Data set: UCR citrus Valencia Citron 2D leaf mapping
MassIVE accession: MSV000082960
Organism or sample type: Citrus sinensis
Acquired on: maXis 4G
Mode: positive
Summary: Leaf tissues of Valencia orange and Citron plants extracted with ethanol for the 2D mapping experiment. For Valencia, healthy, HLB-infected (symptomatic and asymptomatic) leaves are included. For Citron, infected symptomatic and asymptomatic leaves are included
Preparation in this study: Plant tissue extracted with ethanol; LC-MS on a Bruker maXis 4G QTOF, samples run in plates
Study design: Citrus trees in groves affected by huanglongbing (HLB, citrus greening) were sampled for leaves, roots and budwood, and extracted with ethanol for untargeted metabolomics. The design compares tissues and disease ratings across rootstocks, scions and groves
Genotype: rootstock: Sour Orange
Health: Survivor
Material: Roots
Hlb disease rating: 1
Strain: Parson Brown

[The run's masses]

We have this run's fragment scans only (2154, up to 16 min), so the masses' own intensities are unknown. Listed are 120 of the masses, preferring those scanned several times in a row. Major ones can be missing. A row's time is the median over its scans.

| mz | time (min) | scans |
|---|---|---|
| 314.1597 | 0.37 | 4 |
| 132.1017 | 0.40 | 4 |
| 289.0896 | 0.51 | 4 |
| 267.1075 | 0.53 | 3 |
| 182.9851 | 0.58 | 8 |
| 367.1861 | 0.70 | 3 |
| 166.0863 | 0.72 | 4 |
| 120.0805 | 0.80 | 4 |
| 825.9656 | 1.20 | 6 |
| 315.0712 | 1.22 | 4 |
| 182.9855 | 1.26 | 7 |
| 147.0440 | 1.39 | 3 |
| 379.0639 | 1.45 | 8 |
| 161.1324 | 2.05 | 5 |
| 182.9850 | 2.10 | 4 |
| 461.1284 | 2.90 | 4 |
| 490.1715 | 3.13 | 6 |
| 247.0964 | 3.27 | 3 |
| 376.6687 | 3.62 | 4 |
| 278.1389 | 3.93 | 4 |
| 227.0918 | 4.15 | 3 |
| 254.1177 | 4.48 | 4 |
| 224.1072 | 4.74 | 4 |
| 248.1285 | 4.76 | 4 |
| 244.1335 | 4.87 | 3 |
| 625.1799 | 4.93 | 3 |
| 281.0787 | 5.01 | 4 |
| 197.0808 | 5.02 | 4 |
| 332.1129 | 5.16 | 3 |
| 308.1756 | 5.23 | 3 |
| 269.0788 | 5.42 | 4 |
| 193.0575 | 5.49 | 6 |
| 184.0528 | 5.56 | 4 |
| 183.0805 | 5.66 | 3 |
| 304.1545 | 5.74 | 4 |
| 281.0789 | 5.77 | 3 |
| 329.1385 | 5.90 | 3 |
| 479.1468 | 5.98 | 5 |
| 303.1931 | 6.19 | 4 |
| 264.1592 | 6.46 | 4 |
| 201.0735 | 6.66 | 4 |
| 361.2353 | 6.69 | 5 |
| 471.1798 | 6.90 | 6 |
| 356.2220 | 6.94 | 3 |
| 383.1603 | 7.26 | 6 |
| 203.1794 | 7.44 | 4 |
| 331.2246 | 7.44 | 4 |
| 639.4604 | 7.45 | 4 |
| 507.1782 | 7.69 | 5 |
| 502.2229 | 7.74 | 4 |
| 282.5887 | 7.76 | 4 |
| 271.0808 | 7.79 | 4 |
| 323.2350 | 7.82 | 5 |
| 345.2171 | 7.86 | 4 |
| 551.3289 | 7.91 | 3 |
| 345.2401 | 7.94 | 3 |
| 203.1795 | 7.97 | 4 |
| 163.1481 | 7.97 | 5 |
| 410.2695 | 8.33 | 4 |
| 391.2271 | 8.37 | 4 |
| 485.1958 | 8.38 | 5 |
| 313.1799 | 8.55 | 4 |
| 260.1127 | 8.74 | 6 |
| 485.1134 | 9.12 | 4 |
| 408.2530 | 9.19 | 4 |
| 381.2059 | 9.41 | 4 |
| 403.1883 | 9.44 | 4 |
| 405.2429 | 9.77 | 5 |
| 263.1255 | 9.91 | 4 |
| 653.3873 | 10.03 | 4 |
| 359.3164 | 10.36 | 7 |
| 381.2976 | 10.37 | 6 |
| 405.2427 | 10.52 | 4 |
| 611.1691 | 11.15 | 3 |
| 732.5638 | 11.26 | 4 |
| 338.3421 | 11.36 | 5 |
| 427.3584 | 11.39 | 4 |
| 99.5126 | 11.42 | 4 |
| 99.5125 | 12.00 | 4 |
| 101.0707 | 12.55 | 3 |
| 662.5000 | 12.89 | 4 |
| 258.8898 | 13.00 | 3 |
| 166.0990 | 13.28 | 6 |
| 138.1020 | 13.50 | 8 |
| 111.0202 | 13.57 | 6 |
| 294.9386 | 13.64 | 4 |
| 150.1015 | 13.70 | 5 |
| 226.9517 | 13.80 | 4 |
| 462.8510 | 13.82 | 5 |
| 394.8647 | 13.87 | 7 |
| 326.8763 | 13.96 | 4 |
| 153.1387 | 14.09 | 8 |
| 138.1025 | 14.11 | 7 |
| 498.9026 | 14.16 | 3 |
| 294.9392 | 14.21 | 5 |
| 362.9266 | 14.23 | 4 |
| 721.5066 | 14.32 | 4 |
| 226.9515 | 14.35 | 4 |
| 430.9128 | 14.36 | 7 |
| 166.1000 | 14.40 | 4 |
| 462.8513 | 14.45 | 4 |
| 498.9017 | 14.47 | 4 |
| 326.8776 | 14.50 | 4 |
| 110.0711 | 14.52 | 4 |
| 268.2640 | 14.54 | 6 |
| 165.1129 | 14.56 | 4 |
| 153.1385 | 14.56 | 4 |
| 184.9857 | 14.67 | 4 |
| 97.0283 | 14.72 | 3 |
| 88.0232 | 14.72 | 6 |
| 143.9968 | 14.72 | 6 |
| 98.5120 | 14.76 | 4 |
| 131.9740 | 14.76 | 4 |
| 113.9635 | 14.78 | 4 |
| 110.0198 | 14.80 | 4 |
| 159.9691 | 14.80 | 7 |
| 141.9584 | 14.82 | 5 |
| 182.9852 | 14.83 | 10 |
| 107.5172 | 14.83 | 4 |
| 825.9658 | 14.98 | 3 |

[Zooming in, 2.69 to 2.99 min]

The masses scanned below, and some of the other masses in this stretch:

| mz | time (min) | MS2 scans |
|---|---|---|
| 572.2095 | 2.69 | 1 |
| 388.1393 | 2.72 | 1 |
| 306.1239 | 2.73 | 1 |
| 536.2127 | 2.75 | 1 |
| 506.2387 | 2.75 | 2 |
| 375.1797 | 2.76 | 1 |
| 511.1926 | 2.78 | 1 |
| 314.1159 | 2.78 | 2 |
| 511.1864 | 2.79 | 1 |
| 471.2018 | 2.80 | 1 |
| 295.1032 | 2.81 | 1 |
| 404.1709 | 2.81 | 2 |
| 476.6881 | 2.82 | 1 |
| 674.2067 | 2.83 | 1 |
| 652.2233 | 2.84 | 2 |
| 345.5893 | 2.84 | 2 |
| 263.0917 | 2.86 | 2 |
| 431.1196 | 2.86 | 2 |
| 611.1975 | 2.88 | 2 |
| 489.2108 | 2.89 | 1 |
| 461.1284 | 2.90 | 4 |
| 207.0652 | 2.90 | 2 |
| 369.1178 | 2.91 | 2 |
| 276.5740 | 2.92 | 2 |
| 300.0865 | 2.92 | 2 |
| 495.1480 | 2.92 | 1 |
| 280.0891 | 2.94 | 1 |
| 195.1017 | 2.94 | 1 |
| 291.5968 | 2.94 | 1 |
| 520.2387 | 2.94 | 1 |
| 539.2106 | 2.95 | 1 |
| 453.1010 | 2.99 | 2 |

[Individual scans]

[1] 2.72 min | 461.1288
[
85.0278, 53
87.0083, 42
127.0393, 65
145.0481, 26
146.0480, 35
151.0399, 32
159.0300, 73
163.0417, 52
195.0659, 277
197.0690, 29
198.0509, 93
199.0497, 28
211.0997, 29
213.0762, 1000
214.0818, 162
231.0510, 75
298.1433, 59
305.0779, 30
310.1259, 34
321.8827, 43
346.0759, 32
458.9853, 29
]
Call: Likely formula C19H24O13 ([M+H]+, ion C19H25O13+).
Peaks:
85.0278 = C4H5O2+
87.0083 = C3H3O3+
127.0393 = C6H7O3+
159.0300 = C6H7O5+
195.0659 = C10H11O4+
213.0762 = C10H13O5+
231.0510 = C9H11O7+

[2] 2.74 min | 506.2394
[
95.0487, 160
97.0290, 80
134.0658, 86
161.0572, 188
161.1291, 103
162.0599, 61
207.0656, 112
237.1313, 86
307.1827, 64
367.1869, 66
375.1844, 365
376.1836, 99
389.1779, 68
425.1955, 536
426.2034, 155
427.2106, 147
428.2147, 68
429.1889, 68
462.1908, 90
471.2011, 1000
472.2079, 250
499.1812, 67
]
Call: The ion is C26H36NO9+.
Peaks:
95.0487 = C6H7O+
97.0290 = C5H5O2+
207.0656 = C11H11O4+
237.1313 = C10H21O6+
367.1869 = C23H27O4+
425.1955 = C25H29O6+
427.2106 = C25H31O6+
429.1889 = C24H29O7+
471.2011 = C26H31O8+

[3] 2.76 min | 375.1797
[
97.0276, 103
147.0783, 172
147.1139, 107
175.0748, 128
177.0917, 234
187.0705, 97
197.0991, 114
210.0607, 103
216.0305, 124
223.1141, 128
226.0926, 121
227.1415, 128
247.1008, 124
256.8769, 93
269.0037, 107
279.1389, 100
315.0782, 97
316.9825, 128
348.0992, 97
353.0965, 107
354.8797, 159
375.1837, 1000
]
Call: Ion formula probably C21H27O6+. A better scan would help confirm this.

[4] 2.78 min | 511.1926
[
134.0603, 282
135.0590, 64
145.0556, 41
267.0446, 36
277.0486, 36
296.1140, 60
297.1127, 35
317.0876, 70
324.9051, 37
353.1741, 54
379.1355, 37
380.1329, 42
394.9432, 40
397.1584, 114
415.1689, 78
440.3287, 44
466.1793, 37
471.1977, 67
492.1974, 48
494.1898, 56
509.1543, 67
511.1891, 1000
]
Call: Ion formula probably C26H32NaO9+. This ion alone may not settle the call.

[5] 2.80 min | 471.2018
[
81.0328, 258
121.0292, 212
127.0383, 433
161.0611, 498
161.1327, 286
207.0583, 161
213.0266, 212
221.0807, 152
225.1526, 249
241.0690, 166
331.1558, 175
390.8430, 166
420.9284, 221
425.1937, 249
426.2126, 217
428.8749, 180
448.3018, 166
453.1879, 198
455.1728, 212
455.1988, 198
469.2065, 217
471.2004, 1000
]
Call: Tentatively Limonin, CC1(C)OC2CC(=O)OCC23C1CC(=O)C1(C)C3CCC2(C)C(c3ccoc3)OC(=O)C3OC321 or a related isomer (C26H30O8, [M+H]+).
Candidates for C26H30O8 [M+H]+, with the chance of each:
Limonin, CC1(C)OC2CC(=O)OCC23C1CC(=O)C1(C)C3CCC2(C)C(c3ccoc3)OC(=O)C3OC321: 0.34
not listed: 0.66
Peaks:
81.0328 = C5H5O+
121.0292 = C7H5O2+
127.0383 = C6H7O3+
161.0611 = C10H9O2+
161.1327 = C12H17+
221.0807 = C12H13O4+
241.0690 = C11H13O6+
331.1558 = C19H23O5+
425.1937 = C25H29O6+
453.1879 = C26H29O7+
455.1728 = C25H27O8+
471.2004 = C26H31O8+ precursor

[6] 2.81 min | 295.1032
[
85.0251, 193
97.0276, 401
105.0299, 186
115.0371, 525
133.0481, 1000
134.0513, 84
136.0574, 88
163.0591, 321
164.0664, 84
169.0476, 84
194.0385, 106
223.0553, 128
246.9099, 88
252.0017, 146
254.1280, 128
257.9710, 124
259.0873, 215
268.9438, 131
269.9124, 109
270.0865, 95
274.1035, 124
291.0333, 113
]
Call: The ion is C11H19O9+. Much of the strong signal is not assigned to this ion.

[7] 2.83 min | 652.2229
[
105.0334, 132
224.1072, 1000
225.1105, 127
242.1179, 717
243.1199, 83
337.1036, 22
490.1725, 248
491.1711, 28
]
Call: Ion formula probably C30H38NO15+.
Peaks:
105.0334 = C7H5O+
224.1072 = C15H14NO+
242.1179 = C15H16NO2+
490.1725 = C24H28NO10+

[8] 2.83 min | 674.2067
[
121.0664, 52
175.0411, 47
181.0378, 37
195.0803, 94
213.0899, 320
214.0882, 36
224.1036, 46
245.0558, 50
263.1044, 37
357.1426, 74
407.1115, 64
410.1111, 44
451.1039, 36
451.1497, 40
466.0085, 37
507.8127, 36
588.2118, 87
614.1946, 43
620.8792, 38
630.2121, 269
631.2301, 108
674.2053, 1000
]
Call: Formula candidates: C25H41NO18P+ 0.10. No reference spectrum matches.

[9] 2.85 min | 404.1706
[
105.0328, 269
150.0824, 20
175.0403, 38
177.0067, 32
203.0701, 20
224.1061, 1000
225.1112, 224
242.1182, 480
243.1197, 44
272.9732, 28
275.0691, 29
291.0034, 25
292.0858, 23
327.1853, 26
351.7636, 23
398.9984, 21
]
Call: Tentatively O=C(NCC(OC1OC(CO)C(O)C(O)C1O)c1ccccc1)c1ccccc1 or a related isomer (C21H25NO7, [M+H]+).
Peaks:
105.0328 = C7H5O+
224.1061 = C15H14NO+
242.1182 = C15H16NO2+

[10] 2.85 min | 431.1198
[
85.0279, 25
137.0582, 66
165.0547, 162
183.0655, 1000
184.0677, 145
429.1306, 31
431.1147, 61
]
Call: Likely formula C18H22O12 ([M+H]+, ion C18H23O12+). Class: Organooxygen compounds.
Peaks:
137.0582 = C8H9O2+
165.0547 = C9H9O3+
183.0655 = C9H11O4+
431.1147 = C18H23O12+ precursor

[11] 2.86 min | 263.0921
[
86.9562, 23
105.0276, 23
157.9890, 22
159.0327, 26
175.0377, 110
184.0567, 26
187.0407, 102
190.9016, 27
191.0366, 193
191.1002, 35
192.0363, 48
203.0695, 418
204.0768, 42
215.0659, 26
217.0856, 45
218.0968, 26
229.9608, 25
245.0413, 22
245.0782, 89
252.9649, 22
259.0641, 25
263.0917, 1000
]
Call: [M+H]+ of C14H14O5; best candidate, uncertain: Khellactone, CC1(C)Oc2ccc3ccc(=O)oc3c2C(O)C1O. A better scan would help confirm this.
Candidates for C14H14O5 [M+H]+, with the chance of each:
Khellactone, CC1(C)Oc2ccc3ccc(=O)oc3c2C(O)C1O: 0.53
CC1(C)Oc2c(ccc3ccc(=O)oc23)C(O)C1O: 0.16
CC1(C)Oc2cc3oc(=O)ccc3cc2C(O)C1O: 0.06
not listed: 0.25
Peaks:
175.0377 = C10H7O3+
203.0695 = C12H11O3+
217.0856 = C13H13O3+
263.0917 = C14H15O5+ precursor

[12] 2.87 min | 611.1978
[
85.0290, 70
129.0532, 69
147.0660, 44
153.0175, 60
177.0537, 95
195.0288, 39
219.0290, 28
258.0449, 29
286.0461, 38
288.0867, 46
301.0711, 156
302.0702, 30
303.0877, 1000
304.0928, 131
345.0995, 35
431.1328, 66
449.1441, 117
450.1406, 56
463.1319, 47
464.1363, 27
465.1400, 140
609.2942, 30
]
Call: Level 3: C28H34O15 | [M+H]+ | Hesperidin or isomer | COc1ccc(C2CC(=O)c3c(O)cc(OC4OC(COC5OC(C)C(O)C(O)C5O)C(O)C(O)C4O)cc3O2)cc1O Alternative with the same formula: Neohesperidin (COc1ccc(C2CC(=O)c3c(O)cc(OC4OC(CO)C(O)C(O)C4OC4OC(C)C(O)C(O)C4O)cc3O2)cc1O). (Flavonoids).
Peaks:
85.0290 = C4H5O2+
129.0532 = C6H9O3+
147.0660 = C6H11O4+
153.0175 = C7H5O4+
177.0537 = C10H9O3+
195.0288 = C9H7O5+
219.0290 = C11H7O5+
301.0711 = C16H13O6+
303.0877 = C16H15O6+
431.1328 = C22H23O9+
449.1441 = C22H25O10+
465.1400 = C22H25O11+

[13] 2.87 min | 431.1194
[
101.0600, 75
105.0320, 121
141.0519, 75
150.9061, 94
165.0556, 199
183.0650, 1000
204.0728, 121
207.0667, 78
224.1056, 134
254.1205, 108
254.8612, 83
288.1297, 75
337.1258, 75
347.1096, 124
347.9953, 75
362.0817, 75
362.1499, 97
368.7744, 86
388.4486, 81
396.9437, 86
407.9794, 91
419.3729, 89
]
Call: Likely formula C18H22O12 ([M+H]+, ion C18H23O12+). A better scan would help confirm this.
Peaks:
101.0600 = C5H9O2+
105.0320 = C7H5O+
165.0556 = C9H9O3+
183.0650 = C9H11O4+
207.0667 = C11H11O4+

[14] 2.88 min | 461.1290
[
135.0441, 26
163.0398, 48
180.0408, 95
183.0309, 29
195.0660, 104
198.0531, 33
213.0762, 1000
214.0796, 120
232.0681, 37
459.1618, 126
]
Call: Likely formula C19H24O13 ([M+H]+, ion C19H25O13+). Class: Organooxygen compounds.
Peaks:
163.0398 = C9H7O3+
195.0660 = C10H11O4+
213.0762 = C10H13O5+

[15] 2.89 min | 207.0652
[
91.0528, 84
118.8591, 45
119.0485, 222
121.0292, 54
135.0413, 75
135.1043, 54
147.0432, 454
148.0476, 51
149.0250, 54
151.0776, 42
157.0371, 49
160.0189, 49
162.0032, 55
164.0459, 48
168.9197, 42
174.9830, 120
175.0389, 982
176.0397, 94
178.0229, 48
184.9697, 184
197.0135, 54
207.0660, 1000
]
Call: The ion is C11H11O4+. A better scan would help confirm this.
Peaks:
91.0528 = C7H7+
119.0485 = C8H7O+
121.0292 = C7H5O2+
147.0432 = C9H7O2+
175.0389 = C10H7O3+
207.0660 = C11H11O4+ precursor

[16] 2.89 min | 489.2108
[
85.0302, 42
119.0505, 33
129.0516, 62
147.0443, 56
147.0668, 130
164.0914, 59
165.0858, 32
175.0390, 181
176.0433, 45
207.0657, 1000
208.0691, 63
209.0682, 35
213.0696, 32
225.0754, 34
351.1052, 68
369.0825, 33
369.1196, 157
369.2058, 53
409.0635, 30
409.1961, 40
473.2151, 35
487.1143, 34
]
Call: Likely formula C26H32O9 ([M+H]+, ion C26H33O9+). A better scan would help confirm this.
Peaks:
147.0443 = C9H7O2+
175.0390 = C10H7O3+
207.0657 = C11H11O4+
351.1052 = C17H19O8+
369.1196 = C17H21O9+
369.2058 = C23H29O4+

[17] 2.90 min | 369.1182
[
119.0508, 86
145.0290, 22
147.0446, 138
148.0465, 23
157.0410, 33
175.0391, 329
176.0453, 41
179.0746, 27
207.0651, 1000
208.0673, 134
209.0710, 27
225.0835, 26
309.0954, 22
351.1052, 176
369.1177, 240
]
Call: The ion is C17H21O9+. Class: Cinnamic acids and derivatives.
Peaks:
147.0446 = C9H7O2+
175.0391 = C10H7O3+
207.0651 = C11H11O4+
351.1052 = C17H19O8+
369.1177 = C17H21O9+ precursor

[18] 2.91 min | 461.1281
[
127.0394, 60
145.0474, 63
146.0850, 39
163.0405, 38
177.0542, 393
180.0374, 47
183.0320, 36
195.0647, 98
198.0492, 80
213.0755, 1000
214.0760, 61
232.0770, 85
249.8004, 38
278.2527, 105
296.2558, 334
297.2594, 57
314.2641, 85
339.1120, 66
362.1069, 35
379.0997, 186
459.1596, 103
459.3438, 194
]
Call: Ion formula probably C19H25O13+.
Peaks:
127.0394 = C6H7O3+
177.0542 = C10H9O3+
195.0647 = C10H11O4+
213.0755 = C10H13O5+
379.0997 = C18H19O9+

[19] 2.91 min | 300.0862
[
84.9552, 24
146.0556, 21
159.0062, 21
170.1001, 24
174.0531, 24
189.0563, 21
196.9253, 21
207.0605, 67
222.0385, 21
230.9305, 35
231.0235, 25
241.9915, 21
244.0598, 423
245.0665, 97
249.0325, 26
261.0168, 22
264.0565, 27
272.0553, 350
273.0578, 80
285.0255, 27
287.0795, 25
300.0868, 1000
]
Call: Neutral losses: C2H4 to 272.0553. Formula candidates: C16H14NO5+ 0.73. The first would be C16H13NO5 as [M+H]+. Assuming C16H14NO5+: fragment formulas: 272.0553 C14H10NO5+, 244.0598 C13H10NO4+, 222.0385 C10H8NO5+, 189.0563 C11H9O3+. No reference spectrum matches.

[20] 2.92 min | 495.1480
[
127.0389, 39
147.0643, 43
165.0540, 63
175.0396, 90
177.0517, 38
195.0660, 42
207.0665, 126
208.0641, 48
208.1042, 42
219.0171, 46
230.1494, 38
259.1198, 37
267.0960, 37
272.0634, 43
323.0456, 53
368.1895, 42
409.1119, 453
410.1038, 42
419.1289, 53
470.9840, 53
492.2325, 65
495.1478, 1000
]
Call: Ion formula probably C21H28NaO12+.
Candidates for C21H28O12 [M+Na]+, with the chance of each:
COc1cc(C=CC(=O)OCC2OC(OC(C)(C)C(=O)O)C(O)C(O)C2O)cc(OC)c1O: 0.19
not listed: 0.81
Peaks:
127.0389 = C6H7O3+
147.0643 = C6H11O4+
165.0540 = C9H9O3+
175.0396 = C10H7O3+
177.0517 = C8H10NaO3+
195.0660 = C10H11O4+
207.0665 = C11H11O4+
259.1198 = C12H19O6+
419.1289 = C19H24NaO9+
495.1478 = C21H28NaO12+ precursor

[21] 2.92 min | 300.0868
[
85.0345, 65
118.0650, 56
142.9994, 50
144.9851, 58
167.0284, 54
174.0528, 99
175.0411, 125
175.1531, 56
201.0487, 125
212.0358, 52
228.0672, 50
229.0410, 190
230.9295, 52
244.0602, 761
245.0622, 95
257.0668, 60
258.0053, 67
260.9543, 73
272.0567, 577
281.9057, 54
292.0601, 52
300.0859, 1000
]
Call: Neutral losses: C2H4 to 272.0567. Fragments with one fitting formula: 118.0650 C8H8N+. Formula: undetermined. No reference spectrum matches.

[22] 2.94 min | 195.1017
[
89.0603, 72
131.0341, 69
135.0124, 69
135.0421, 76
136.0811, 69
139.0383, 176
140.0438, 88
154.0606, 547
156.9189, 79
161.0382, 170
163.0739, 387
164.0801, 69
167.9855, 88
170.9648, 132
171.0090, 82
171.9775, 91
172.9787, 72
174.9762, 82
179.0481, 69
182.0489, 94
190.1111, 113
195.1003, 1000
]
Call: Ion formula probably C11H15O3+.

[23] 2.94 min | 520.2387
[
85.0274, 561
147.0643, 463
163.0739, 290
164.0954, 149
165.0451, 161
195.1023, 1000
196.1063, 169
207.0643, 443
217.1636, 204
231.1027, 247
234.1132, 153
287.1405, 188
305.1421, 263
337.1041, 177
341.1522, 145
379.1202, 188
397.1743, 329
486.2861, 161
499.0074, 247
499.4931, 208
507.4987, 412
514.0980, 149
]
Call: Ion formula probably C23H38NO12+.

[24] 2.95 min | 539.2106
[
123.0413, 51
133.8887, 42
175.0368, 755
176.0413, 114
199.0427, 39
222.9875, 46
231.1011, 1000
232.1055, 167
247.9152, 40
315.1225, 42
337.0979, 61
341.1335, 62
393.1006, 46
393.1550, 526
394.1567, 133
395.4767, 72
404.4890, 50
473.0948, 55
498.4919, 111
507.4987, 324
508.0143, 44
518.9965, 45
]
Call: Ion formula probably C26H35O12+. A better scan would help confirm this. Much of the strong signal is not assigned to this ion.

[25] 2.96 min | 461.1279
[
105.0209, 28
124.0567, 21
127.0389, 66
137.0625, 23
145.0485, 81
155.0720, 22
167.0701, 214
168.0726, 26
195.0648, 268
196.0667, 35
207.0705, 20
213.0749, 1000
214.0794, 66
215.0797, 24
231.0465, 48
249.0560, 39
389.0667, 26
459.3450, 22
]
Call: Ion formula probably C19H25O13+.
Peaks:
127.0389 = C6H7O3+
145.0485 = C6H9O4+
167.0701 = C9H11O3+
195.0648 = C10H11O4+
213.0749 = C10H13O5+

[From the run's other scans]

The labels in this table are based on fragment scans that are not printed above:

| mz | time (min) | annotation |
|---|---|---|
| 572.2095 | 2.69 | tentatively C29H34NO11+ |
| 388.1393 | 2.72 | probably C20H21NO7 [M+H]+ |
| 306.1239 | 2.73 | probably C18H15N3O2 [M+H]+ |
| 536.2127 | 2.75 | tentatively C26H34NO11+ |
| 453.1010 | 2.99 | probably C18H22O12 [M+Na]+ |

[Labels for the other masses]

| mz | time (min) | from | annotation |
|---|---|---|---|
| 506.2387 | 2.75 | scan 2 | C26H36NO9+ |
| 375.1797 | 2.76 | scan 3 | tentatively C21H27O6+ |
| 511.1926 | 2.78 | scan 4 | tentatively C26H32NaO9+ |
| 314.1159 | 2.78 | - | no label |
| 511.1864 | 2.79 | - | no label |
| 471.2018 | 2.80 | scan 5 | tentatively Limonin or an isomer, C26H30O8 [M+H]+ |
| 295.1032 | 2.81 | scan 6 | probably C11H19O9+ (the spectrum may be mixed) |
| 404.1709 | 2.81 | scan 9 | tentatively O=C(NCC(OC1OC(CO)C(O)C(O)C1O)c1ccccc1)c1ccccc1 or an isomer, C21H25NO7 [M+H]+ |
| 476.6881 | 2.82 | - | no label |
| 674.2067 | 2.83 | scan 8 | no label |
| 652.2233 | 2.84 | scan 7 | tentatively C30H38NO15+ |
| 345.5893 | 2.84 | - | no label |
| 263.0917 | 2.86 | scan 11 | tentatively Khellactone, C14H14O5 [M+H]+ |
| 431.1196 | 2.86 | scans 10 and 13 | probably C18H22O12 [M+H]+ |
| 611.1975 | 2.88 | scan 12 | tentatively Hesperidin or an isomer, C28H34O15 [M+H]+ |
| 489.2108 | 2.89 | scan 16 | probably C26H32O9 [M+H]+ |
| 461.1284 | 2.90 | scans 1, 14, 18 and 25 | probably C19H24O13 [M+H]+ |
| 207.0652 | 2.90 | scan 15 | probably C11H11O4+ |
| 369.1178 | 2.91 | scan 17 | C17H21O9+ |
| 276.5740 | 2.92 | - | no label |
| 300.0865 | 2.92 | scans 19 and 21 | no label |
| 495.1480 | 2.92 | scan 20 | tentatively C21H28NaO12+ |
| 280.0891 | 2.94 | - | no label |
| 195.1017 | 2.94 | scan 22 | tentatively C11H15O3+ |
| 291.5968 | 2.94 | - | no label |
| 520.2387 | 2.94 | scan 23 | tentatively C23H38NO12+ |
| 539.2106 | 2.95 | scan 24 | tentatively C26H35O12+ (the spectrum may be mixed) |